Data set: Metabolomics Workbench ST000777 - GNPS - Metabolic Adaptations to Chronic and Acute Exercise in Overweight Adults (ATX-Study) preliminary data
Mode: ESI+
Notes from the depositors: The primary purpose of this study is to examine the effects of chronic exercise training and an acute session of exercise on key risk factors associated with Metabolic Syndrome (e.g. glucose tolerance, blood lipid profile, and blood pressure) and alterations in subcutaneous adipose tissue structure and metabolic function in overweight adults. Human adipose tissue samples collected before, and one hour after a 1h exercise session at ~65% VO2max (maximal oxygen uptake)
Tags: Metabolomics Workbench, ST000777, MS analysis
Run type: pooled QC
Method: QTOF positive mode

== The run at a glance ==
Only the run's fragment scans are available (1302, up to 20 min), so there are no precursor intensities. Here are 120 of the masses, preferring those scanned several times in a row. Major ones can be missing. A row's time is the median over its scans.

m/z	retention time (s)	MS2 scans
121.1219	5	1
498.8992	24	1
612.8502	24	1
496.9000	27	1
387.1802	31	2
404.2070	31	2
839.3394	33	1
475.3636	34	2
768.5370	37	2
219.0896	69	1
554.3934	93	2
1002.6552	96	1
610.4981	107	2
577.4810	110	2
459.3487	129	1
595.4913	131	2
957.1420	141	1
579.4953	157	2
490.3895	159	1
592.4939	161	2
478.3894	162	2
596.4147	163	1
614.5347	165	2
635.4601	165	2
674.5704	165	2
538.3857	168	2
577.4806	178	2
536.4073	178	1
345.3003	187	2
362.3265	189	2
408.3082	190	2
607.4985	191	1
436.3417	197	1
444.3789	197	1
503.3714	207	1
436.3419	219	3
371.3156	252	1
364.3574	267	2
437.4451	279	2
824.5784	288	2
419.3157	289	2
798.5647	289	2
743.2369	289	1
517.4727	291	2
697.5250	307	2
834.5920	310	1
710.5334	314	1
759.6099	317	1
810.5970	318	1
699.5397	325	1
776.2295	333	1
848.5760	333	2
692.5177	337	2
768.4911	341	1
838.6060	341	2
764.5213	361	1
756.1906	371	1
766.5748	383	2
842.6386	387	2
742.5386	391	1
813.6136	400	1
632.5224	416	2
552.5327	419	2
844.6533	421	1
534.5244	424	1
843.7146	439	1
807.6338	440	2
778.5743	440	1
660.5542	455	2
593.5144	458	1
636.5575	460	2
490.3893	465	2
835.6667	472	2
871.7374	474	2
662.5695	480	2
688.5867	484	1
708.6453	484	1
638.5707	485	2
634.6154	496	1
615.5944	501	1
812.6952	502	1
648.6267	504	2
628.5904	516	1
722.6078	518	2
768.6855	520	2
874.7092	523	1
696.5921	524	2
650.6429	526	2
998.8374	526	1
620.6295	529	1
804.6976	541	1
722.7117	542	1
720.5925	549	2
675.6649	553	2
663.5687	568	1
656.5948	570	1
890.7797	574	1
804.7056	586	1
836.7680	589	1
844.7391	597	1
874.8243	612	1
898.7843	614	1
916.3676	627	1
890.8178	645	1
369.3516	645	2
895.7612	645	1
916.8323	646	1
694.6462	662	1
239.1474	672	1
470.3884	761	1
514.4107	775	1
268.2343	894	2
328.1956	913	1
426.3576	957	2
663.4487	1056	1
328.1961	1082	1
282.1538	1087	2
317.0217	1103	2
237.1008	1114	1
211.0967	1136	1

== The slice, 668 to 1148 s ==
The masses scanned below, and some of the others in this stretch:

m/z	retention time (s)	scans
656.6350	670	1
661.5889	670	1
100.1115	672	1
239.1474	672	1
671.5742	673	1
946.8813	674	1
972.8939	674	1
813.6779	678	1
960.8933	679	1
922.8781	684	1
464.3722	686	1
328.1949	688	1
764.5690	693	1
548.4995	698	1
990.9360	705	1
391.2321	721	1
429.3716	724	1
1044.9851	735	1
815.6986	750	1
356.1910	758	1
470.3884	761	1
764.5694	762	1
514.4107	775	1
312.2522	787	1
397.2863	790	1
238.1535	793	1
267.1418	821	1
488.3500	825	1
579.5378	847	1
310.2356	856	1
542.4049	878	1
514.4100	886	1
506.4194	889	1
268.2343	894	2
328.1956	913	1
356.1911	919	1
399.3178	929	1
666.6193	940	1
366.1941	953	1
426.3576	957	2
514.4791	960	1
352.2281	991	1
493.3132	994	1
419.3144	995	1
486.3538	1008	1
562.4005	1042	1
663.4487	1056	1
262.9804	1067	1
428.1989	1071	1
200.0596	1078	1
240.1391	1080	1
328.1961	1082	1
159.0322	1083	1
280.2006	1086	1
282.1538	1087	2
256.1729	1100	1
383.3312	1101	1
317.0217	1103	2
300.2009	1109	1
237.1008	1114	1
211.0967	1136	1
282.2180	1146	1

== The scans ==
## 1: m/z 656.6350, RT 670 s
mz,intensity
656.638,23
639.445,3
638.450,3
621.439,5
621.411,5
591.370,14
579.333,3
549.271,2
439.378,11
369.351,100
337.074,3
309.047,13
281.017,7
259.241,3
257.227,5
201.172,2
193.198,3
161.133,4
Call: Assigned ions: 369.351 C27H45+, 257.227 C19H29+. CE 17:0, C44H78O2, [M+NH4]+; cholesteryl ester by its class-specific fragments.

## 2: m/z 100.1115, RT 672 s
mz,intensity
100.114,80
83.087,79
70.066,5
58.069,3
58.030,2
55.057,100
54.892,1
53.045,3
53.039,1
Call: The ion is C6H14N+. This scan alone may not settle the call.

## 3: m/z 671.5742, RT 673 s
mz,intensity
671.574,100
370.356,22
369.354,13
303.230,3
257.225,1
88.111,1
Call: Fragment formulas: 369.354 C27H45+, 303.230 C18H32NaO2+. Tentative composition C45H76NaO2+.

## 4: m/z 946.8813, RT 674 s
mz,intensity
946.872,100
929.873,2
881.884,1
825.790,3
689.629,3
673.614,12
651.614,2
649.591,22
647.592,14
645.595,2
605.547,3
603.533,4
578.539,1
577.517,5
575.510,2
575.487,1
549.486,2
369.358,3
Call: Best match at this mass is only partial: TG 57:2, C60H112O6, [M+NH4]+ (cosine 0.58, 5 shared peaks).

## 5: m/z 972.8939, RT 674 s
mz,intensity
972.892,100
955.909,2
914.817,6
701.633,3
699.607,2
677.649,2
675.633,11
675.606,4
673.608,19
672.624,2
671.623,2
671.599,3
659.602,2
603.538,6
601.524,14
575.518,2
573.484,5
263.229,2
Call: The ion is C62H118NO6+. This scan alone may not settle the call.

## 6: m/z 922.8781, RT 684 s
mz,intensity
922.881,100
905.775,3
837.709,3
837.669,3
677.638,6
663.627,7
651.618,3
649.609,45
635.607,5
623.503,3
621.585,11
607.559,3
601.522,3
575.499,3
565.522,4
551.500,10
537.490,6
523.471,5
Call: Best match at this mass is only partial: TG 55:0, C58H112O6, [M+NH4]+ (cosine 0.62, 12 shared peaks).

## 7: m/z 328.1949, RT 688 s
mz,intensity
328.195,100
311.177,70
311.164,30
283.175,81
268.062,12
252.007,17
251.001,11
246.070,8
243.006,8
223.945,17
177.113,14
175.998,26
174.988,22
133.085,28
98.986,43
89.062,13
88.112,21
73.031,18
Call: Precursor loses CH3NO to 283.175. Fragments with one fitting formula: 88.112 C5H14N+.

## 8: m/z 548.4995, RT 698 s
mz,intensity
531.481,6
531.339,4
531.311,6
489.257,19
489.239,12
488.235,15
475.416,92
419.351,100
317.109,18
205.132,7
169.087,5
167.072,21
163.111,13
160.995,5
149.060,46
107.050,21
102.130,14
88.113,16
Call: Fragments with one fitting formula: 107.050 C7H7O+, 88.113 C5H14N+.

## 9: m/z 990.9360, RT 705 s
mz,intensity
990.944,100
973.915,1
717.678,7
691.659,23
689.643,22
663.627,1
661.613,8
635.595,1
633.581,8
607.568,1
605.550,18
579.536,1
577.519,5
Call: Peaks explained: 691.659 C45H87O4+, 689.643 C45H85O4+, 605.550 C39H73O4+. Tentative composition C63H124NO6+.

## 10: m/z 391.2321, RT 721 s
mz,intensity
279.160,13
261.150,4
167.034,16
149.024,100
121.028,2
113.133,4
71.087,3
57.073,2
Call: Tentative composition C19H35O8+. The call may need more than this one scan. Confidence 0.65.

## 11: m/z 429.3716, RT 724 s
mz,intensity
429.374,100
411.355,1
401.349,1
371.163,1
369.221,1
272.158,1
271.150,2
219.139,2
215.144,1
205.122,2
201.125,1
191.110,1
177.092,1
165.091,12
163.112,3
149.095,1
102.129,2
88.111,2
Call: Fragment formulas: 219.139 C14H19O2+, 177.092 C11H13O2+, 165.091 C10H13O2+, 163.112 C11H15O+. The ion is C29H49O2+. Confidence 0.95.

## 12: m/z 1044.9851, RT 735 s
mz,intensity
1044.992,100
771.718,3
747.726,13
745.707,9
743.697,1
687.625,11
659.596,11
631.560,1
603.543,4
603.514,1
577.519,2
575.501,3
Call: Assigned ions: 747.726 C49H95O4+, 745.707 C49H93O4+, 659.596 C43H79O4+, 577.519 C37H69O4+. The ion is C67H130NO6+. Confidence 1.00.

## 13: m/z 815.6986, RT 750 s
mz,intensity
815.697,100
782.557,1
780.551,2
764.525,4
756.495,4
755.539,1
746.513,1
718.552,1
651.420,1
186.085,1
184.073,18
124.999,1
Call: [M+H]+ of SM 42:1;O2, C47H95N2O6P (rule-based lipid annotation).

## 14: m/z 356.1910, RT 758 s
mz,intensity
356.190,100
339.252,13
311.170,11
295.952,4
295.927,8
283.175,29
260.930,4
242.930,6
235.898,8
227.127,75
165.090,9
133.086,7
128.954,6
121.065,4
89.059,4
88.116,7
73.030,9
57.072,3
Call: Precursor loses CH3NO to 311.170. Fragments with one fitting formula: 89.059 C4H9O2+.

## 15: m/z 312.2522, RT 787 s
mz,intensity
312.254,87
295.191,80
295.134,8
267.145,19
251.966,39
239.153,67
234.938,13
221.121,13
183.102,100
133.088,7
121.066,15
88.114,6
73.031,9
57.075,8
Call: Tentatively NP-40, CC(C)(C)CC(C)(C)c1ccc(OCCOCCO)cc1 or a related isomer (C18H30O3, [M+NH4]+).

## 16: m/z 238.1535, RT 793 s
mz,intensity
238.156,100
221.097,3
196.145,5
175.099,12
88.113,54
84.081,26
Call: Fragments with one fitting formula: 88.113 C5H14N+, 84.081 C5H10N+. Commonly read as 84.081 (lysine or pipecolate immonium), though other structures fit.

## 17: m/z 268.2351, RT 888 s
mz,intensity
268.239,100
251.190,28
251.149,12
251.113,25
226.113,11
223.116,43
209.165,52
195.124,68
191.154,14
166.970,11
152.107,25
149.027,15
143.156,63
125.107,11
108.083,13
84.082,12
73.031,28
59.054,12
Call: No confident match or formula.

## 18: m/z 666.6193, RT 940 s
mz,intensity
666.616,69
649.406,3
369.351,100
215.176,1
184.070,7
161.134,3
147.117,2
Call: cholesteryl ester; CE 18:2; C45H76O2; [M+NH4]+.

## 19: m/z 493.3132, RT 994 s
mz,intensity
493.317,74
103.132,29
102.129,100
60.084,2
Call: Tentative composition C26H46NaO7+. This ion alone may not settle the call.

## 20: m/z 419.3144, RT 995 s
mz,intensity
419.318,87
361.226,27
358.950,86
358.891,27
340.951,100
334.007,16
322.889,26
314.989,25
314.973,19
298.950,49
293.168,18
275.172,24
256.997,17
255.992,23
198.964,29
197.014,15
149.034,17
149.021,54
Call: No annotation.

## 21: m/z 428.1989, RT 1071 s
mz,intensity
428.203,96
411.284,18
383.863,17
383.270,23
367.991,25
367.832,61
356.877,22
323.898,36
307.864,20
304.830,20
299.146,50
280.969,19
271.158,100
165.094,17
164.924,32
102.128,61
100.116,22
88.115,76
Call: Fragments with one fitting formula: 102.128 C6H16N+.

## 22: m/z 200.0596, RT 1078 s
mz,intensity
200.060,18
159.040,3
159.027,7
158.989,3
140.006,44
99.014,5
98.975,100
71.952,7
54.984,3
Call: Likely calcium adduct ion: CaC7H14NO3+. Confidence 0.58.

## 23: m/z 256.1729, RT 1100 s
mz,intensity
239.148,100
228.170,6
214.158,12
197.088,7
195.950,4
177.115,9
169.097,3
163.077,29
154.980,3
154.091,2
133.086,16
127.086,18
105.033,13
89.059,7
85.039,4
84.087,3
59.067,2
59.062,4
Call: Precursor loses NH3 to 239.148. Formula candidates: C14H26NOS+ 0.31.

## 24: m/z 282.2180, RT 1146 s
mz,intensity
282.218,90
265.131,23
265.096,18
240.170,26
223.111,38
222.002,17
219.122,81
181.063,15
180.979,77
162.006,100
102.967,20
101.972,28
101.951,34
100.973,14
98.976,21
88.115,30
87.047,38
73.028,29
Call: Fragments with one fitting formula: 73.028 C3H5O2+.

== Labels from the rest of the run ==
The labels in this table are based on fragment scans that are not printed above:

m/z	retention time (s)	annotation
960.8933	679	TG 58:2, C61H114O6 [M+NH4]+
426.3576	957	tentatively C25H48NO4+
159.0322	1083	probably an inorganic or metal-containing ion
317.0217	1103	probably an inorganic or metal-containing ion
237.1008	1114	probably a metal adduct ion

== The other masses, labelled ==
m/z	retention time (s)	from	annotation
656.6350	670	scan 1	CE 17:0, C44H78O2 [M+NH4]+
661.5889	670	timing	probably [M+Na]+ of the molecule that gives 656.6350 (CE 17:0)
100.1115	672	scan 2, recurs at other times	probably C6H14N+ (perhaps background, or a peak's tail)
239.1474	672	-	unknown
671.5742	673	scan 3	tentatively C45H76NaO2+
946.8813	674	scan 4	unknown
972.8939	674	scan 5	probably C62H118NO6+
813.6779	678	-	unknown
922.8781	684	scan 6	unknown
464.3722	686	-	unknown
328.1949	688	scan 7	unknown
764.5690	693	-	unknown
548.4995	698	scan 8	unknown
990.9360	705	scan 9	tentatively C63H124NO6+
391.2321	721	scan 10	tentatively C19H35O8+
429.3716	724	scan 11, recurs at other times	C29H49O2+ (perhaps background, or a peak's tail)
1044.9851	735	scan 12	C67H130NO6+
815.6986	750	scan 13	SM 42:1;O2, C47H95N2O6P [M+H]+
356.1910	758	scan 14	unknown
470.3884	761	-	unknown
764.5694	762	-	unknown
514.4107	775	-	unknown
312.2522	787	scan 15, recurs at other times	tentatively NP-40 or an isomer, C18H30O3 [M+NH4]+, usually a lab contaminant (perhaps background, or a peak's tail)
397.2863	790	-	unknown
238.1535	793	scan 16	unknown
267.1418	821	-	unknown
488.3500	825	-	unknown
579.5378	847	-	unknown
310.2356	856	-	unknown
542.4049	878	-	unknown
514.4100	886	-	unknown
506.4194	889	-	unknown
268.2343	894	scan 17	unknown
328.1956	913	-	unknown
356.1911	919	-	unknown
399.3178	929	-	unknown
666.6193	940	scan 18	CE 18:2, C45H76O2 [M+NH4]+
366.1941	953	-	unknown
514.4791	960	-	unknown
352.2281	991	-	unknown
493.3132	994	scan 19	tentatively C26H46NaO7+
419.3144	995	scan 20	unknown
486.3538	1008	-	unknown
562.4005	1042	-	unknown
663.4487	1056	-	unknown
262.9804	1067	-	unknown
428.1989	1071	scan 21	unknown
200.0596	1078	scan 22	probably a calcium adduct ion
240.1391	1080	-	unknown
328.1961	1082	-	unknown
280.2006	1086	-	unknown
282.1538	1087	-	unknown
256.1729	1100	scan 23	unknown
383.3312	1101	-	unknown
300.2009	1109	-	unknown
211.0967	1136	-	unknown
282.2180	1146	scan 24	unknown

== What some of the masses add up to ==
- At 670 s, 2 masses probably come from one molecule, CE 17:0 (C44H78O2): 656.6350 [M+NH4]+ and 661.5889 [M+Na]+.